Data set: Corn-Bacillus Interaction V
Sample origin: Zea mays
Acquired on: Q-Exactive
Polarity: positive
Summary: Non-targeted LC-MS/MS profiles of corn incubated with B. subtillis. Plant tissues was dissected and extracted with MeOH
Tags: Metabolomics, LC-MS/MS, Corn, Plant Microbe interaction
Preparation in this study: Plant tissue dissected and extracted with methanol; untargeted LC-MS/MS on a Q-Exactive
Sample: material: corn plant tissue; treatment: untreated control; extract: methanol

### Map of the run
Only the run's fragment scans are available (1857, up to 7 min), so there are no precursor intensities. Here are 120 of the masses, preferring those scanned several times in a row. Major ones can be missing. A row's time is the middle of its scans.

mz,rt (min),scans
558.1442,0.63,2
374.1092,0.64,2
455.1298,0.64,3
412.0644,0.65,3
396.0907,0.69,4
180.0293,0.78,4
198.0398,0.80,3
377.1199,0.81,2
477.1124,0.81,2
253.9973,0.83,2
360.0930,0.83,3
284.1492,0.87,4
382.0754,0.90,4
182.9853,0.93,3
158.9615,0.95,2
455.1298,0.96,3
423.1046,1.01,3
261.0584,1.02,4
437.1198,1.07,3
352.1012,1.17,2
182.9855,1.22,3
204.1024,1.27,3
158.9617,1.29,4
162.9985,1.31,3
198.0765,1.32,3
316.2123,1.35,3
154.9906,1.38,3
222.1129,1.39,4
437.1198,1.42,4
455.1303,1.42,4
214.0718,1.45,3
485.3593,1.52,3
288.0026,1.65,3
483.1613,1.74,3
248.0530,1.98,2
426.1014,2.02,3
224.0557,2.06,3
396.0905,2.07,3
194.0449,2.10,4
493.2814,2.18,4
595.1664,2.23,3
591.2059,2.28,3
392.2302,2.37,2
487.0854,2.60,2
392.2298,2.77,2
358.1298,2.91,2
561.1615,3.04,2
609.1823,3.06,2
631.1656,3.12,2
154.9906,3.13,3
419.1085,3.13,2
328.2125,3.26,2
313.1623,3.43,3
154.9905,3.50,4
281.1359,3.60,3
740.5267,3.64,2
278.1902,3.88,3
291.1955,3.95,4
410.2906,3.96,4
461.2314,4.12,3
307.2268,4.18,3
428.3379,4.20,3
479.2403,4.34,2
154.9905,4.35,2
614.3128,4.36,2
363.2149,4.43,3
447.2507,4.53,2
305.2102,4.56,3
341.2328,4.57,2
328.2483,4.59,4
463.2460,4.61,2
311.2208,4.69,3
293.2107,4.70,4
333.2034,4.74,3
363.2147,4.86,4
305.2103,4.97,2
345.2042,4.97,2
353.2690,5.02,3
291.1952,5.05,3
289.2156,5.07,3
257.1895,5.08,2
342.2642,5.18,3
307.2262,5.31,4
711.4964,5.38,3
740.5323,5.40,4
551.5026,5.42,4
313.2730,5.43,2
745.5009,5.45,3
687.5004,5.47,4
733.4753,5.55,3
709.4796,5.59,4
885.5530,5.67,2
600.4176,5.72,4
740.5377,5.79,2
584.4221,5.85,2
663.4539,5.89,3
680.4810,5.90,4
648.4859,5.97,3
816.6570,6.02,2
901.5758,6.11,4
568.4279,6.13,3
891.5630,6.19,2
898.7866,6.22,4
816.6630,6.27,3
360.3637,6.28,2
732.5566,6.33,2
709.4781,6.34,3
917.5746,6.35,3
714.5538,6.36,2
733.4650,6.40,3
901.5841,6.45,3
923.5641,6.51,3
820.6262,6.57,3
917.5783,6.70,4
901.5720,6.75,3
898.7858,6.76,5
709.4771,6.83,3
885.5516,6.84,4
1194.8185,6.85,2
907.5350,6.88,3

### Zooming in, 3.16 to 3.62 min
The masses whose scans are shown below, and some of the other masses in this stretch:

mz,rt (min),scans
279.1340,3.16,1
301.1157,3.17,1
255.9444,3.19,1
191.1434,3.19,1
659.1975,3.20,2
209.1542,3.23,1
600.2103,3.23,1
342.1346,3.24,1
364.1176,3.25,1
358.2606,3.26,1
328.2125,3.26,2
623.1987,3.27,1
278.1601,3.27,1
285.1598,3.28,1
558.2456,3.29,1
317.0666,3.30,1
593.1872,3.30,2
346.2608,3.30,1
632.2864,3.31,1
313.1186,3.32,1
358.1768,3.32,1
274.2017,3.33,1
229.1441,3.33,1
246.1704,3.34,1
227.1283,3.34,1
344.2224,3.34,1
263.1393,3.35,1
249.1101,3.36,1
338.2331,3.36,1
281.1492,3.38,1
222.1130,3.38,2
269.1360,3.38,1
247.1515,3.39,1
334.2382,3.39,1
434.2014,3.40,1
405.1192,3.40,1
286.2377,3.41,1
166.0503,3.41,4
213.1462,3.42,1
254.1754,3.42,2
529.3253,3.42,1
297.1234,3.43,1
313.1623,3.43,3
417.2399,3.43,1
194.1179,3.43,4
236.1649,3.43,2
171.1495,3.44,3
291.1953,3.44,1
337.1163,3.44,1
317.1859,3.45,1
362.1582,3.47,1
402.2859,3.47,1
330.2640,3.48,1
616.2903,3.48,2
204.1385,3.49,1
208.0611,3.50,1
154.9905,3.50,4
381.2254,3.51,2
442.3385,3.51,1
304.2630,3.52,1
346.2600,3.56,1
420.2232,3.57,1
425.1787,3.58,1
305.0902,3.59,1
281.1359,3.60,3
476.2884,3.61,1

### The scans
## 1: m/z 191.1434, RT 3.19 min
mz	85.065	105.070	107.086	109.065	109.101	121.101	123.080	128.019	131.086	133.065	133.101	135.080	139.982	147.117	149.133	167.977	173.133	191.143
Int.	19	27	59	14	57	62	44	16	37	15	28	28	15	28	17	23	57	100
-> Ion formula C13H19O+; adduct and structure open.
Peaks: 85.065 C5H9O+ | 105.070 C8H9+ loss of C5H10O | 107.086 C8H11+ loss of C5H8O | 109.065 C7H9O+ loss of C6H10 | 109.101 C8H13+ loss of C5H6O | 121.101 C9H13+ loss of C4H6O | 123.080 C8H11O+ loss of C5H8 | 131.086 C10H11+ loss of C3H8O | 133.065 C9H9O+ loss of C4H10 | 133.101 C10H13+ loss of C3H6O | 135.080 C9H11O+ loss of C4H8 | 147.117 C11H15+ loss of C2H4O | 149.133 C11H17+ loss of C2H2O | 173.133 C13H17+ loss of H2O | 191.143 precursor

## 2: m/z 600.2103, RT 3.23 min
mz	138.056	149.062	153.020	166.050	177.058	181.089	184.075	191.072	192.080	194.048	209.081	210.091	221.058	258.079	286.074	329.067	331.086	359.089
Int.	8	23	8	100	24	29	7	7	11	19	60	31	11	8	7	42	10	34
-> Tentative composition C30H34NO12+. This scan alone may not settle the call.
Peaks: 166.050 C8H8NO3+ | 177.058 C13H7N+• | 181.089 C13H11N+• | 184.075 C12H10NO+ | 192.080 C14H10N+ | 209.081 C11H13O4+ | 210.091 C14H12NO+ | 329.067 C17H13O7+ | 331.086 C10H19O12+

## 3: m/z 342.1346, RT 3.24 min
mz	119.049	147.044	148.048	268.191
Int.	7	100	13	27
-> Tentative formulas, best first: C17H22ClN3NaO+ 0.08.

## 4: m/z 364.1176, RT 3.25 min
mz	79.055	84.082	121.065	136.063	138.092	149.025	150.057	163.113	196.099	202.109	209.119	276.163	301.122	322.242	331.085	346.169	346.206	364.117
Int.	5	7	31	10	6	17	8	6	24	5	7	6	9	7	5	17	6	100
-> Fragments with one fitting formula: 163.113 C11H15O+, 138.092 C8H12NO+, 84.082 C5H10N+, 79.055 C6H7+. Often a marker: 84.082 (lysine or pipecolate immonium); isomers are possible.

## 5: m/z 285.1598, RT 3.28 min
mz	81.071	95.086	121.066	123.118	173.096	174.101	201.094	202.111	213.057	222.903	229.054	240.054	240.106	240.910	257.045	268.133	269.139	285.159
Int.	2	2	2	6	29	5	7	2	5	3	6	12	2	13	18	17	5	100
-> Tentative composition C17H21N2O2+.

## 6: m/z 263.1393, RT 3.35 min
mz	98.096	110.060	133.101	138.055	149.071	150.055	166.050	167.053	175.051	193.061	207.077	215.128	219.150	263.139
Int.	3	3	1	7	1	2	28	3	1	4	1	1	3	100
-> Tentative composition C14H19N2O3+. This scan alone may not settle the call.
Possible structures for C14H18N2O3 [M+H]+ (probability): Methohexital, C=CCC1(C(C)C#CCC)C(=O)NC(=O)N(C)C1=O: 35% | not listed: 65%
Peaks: 98.096 C6H12N+ | 110.060 C6H8NO+ | 138.055 C7H8NO2+ | 150.055 C8H8NO2+ | 166.050 C8H8NO3+ loss of C6H11N | 193.061 C9H9N2O3+ loss of C5H10 | 219.150 C13H19N2O+ loss of CO2 | 263.139 precursor

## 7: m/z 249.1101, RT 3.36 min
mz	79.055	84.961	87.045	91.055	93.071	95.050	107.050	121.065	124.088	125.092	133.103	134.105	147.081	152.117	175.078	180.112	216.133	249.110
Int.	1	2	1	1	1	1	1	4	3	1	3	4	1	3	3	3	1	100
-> Tentative composition C12H18NaO4+.

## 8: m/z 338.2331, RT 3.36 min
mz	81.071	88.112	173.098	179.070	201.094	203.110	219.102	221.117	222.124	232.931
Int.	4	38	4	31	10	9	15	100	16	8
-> Tentative composition C19H32NO4+.
Peaks: 81.071 C6H9+ | 88.112 C5H14N+ | 179.070 C10H11O3+ | 221.117 C13H17O3+ | 222.124 C13H18O3+•

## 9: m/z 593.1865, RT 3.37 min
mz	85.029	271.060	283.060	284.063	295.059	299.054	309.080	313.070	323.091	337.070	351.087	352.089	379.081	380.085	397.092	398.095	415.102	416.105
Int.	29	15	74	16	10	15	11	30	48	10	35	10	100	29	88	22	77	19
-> Likely formula C28H32O14 ([M+H]+, ion C28H33O14+).
Peaks: 85.029 C4H5O2+ | 271.060 C15H11O5+ | 283.060 C16H11O5+ | 295.059 C17H11O5+ | 299.054 C16H11O6+ | 309.080 C11H17O10+ | 313.070 C17H13O6+ | 323.091 C19H15O5+ | 337.070 C19H13O6+ | 351.087 C20H15O6+ | 397.092 C21H17O8+ | 415.102 C21H19O9+

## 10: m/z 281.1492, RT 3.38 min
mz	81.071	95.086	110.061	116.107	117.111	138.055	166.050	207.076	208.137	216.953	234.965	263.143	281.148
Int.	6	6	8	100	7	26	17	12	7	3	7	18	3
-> Likely formula C14H20N2O4 ([M+H]+, ion C14H21N2O4+).
Peaks: 81.071 C6H9+ | 95.086 C7H11+ | 116.107 C6H14NO+ | 138.055 C7H8NO2+ | 166.050 C8H8NO3+ | 207.076 C10H11N2O3+ loss of C4H10O | 281.148 precursor

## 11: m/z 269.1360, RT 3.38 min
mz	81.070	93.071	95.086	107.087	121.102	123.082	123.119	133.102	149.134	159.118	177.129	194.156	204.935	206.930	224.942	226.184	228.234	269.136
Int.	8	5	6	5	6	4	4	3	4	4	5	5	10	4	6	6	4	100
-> Ion formula C12H22NaO5+; adduct and structure open. This scan alone may not settle the call.

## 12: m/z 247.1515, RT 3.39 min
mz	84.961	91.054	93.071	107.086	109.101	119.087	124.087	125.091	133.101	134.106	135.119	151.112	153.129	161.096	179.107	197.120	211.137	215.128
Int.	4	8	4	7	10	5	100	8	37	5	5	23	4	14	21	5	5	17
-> Fragments with one fitting formula: 133.101 C10H13+, 109.101 C8H13+, 107.086 C8H11+, 91.054 C7H7+.

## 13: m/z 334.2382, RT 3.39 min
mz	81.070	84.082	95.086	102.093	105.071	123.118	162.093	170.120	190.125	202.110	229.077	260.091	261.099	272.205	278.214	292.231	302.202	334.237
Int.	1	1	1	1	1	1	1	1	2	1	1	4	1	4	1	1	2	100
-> Tentative composition C20H32NO3+.

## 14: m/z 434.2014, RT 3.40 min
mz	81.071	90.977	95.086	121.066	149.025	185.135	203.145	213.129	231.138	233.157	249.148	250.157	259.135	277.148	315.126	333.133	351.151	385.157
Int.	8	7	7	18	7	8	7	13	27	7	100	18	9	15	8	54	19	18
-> Tentative composition C19H32NO10+. This scan alone may not settle the call.
Peaks: 81.071 C6H9+ | 95.086 C7H11+ | 231.138 C15H19O2+ | 249.148 C15H21O3+ | 250.157 C15H22O3+• | 333.133 C18H21O6+

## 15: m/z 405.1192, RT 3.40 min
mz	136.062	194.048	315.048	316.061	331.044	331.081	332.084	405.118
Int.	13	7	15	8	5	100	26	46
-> Likely formula C20H20O9 ([M+H]+, ion C20H21O9+). Class: Flavonoids.
Peaks: 315.048 C16H11O7+ loss of C4H10O2 | 331.044 C16H11O8+ loss of C4H10O | 331.081 C17H15O7+ loss of C3H6O2 | 405.118 precursor

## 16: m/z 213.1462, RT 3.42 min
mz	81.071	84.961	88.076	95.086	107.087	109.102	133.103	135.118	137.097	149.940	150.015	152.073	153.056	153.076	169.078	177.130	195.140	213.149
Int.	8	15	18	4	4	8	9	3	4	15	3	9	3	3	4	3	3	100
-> Tentative composition C12H21O3+.

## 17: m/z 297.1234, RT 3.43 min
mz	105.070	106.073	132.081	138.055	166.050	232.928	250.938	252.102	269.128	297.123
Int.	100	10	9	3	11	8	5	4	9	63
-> Tentative composition C17H17N2O3+.
Possible structures (probability): CCc1cc(=O)oc2nc(CCc3ccccc3)[nH]c(=O)c12 as [M+H]+: 5% | COc1cc2c(cc1O)N=CC1CC3C=CC=CC3N1C2=O as [M+H]+: 4% | O=C(O)C1=CC(=CC=NCCc2ccccc2)CC(C(=O)O)N1 as [M+H-H2O]+: 4% | not listed: 87%
Peaks: 105.070 C8H9+ | 132.081 C9H10N+ | 166.050 C8H8NO3+ | 269.128 C16H17N2O2+ loss of CO | 297.123 precursor

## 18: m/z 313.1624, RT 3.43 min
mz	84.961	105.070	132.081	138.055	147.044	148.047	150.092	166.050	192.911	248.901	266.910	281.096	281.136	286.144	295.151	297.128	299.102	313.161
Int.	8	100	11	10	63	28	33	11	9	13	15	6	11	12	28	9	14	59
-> Likely formula C14H26O6 ([M+Na]+, ion C14H26NaO6+). This scan alone may not settle the call.
Peaks: 105.070 C8H9+ | 147.044 C9H7O2+ | 281.136 C13H22NaO5+ loss of CH4O | 295.151 C14H24NaO5+ loss of H2O | 313.161 precursor

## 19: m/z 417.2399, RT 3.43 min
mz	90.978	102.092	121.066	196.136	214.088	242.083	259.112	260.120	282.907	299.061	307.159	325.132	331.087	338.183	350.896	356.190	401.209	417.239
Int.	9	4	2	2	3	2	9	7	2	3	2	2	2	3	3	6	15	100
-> Fragments with one fitting formula: 121.066 C8H9O+, 102.092 C5H12NO+.

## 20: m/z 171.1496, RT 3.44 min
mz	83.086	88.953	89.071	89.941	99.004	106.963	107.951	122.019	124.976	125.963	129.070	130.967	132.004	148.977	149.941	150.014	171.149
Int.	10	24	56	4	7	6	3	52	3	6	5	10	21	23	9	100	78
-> Tentative composition C9H19N2O+. This spectrum alone may not be enough to confirm it. Much of the strong signal is not assigned to this ion.

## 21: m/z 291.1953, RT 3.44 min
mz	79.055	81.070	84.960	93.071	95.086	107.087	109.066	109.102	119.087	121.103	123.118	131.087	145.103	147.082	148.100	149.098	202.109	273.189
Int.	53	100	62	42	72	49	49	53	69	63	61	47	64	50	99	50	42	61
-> Ion formula C18H27O3+; adduct and structure open. This scan alone may not settle the call.

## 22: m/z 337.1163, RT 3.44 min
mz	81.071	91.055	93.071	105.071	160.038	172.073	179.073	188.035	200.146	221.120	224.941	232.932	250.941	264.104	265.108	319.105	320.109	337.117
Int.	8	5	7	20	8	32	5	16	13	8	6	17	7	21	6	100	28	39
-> Likely formula C17H18N2O4 ([M+Na]+, ion C17H18N2NaO4+).
Peaks: 81.071 C6H9+ | 91.055 C7H7+ | 93.071 C7H9+ | 172.073 C9H11NNaO+ | 188.035 C10H6NO3+ | 319.105 C17H16N2NaO3+ loss of H2O | 337.117 precursor

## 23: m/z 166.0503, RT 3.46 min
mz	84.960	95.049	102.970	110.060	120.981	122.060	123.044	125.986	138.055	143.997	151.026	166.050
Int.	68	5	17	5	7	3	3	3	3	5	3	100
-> Tentative composition C8H8NO3+. Possibly formed in the source.

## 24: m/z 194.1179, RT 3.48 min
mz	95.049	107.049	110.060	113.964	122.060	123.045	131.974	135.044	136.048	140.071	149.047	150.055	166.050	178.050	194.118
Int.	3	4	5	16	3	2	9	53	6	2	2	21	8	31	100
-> Likely formula C11H15NO2 ([M+H]+, ion C11H16NO2+).
Peaks: 95.049 C6H7O+ loss of C5H9NO | 107.049 C7H7O+ loss of C4H9NO | 110.060 C6H8NO+ loss of C5H8O | 122.060 C7H8NO+ loss of C4H8O | 135.044 C8H7O2+ loss of C3H9N | 150.055 C8H8NO2+ loss of C3H8 | 194.118 precursor

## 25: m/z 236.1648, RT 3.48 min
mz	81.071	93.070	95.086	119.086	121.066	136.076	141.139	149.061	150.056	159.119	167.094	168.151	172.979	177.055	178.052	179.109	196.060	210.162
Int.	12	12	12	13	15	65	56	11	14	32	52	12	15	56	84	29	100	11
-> Fragments with one fitting formula: 141.139 C8H17N2+, 121.066 C8H9O+, 119.086 C9H11+, 95.086 C7H11+, 93.070 C7H9+, 81.071 C6H9+.

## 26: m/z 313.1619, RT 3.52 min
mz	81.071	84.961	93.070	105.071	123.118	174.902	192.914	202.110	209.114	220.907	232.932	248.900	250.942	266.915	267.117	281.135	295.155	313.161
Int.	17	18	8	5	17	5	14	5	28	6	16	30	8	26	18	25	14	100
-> Likely formula C14H26O6 ([M+Na]+, ion C14H26NaO6+).

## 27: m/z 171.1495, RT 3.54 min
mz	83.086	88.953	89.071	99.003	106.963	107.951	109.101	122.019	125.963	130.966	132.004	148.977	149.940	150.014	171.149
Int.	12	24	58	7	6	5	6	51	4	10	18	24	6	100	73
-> Tentative composition C9H19N2O+. This spectrum alone may not be enough to confirm it. Much of the strong signal is not assigned to this ion.

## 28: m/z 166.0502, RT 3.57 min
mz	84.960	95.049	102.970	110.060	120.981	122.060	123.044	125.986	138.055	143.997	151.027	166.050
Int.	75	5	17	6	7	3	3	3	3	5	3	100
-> Reads as calcium adduct ion (CaC2H12N3O3+).

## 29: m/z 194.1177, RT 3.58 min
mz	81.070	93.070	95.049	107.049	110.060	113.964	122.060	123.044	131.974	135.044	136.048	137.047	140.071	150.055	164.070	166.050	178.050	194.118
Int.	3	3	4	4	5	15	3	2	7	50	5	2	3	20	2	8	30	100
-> Likely formula C11H15NO2 ([M+H]+, ion C11H16NO2+).
Peaks: 81.070 C6H9+ | 93.070 C7H9+ | 95.049 C6H7O+ loss of C5H9NO | 107.049 C7H7O+ loss of C4H9NO | 110.060 C6H8NO+ loss of C5H8O | 122.060 C7H8NO+ loss of C4H8O | 135.044 C8H7O2+ loss of C3H9N | 140.071 C7H10NO2+ loss of C4H6 | 150.055 C8H8NO2+ loss of C3H8 | 164.070 C9H10NO2+ loss of C2H6 | 194.118 precursor

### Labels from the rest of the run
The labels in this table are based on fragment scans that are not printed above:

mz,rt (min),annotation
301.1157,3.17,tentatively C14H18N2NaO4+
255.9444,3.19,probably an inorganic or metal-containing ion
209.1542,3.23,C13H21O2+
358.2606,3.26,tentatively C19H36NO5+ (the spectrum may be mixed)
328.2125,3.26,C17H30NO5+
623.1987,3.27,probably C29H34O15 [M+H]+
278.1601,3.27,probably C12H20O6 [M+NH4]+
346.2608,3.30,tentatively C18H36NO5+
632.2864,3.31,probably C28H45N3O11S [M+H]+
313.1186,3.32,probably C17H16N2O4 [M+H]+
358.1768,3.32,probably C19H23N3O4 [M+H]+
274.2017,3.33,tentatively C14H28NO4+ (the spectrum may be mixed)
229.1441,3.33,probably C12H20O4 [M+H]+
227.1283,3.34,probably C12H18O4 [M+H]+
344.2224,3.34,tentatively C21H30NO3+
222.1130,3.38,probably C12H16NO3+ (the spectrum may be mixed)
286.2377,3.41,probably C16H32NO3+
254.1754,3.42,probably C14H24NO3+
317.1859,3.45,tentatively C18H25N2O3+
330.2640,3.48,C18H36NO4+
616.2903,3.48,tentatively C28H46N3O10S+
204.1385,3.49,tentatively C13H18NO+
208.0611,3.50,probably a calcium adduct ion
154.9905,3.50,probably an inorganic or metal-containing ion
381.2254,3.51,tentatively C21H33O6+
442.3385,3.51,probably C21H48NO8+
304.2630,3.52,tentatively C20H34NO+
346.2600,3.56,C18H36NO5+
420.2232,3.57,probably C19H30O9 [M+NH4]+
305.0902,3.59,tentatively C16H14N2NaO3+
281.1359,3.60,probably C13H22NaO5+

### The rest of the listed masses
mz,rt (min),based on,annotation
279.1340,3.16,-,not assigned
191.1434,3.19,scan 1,C13H19O+
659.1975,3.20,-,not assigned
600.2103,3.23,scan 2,tentatively C30H34NO12+
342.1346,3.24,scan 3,not assigned
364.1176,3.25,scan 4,not assigned
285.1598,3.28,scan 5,tentatively C17H21N2O2+
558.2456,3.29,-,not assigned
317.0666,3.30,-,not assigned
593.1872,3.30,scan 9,probably C28H32O14 [M+H]+
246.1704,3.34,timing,probably [M+NH4]+ of the molecule that gives 229.1441 (C12H20O4)
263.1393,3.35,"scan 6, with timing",probably [M+H-H2O]+ of the molecule that gives 281.1492 (C14H20N2O4)
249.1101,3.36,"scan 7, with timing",probably [M+Na]+ of the molecule that gives 227.1283 (C12H18O4)
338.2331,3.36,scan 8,tentatively C19H32NO4+
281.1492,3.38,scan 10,probably C14H20N2O4 [M+H]+
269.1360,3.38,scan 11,probably C12H22NaO5+
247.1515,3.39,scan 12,not assigned
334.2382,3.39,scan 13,tentatively C20H32NO3+
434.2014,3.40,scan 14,tentatively C19H32NO10+
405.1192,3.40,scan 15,probably C20H20O9 [M+H]+
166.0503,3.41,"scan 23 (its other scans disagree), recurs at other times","tentatively C8H8NO3+ (perhaps background, or a peak's tail)"
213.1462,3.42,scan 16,tentatively C12H21O3+
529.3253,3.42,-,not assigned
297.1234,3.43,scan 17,tentatively C17H17N2O3+
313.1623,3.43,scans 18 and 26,probably C14H26O6 [M+Na]+
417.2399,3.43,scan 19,not assigned
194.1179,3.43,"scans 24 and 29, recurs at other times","probably C11H15NO2 [M+H]+ (perhaps background, or a peak's tail)"
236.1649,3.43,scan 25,not assigned
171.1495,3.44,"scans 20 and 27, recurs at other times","tentatively C9H19N2O+ (the spectrum may be mixed) (perhaps background, or a peak's tail)"
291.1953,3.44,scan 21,probably C18H27O3+
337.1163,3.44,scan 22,probably C17H18N2O4 [M+Na]+
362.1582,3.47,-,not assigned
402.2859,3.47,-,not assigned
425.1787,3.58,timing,probably [M+Na]+ of the molecule that gives 420.2232 (C19H30O9)
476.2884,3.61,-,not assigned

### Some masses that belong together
- At 3.33 min, 2 masses probably come from one molecule, C12H20O4: 229.1441 [M+H]+ and 246.1704 [M+NH4]+.
- At 3.34 min, 2 masses probably come from one molecule, C12H18O4: 227.1283 [M+H]+ and 249.1101 [M+Na]+.
- At 3.38 min, 2 masses probably come from one molecule, C14H20N2O4: 281.1492 [M+H]+ and 263.1393 [M+H-H2O]+.
- At 3.57 min, 2 masses probably come from one molecule, C19H30O9: 420.2232 [M+NH4]+ and 425.1787 [M+Na]+.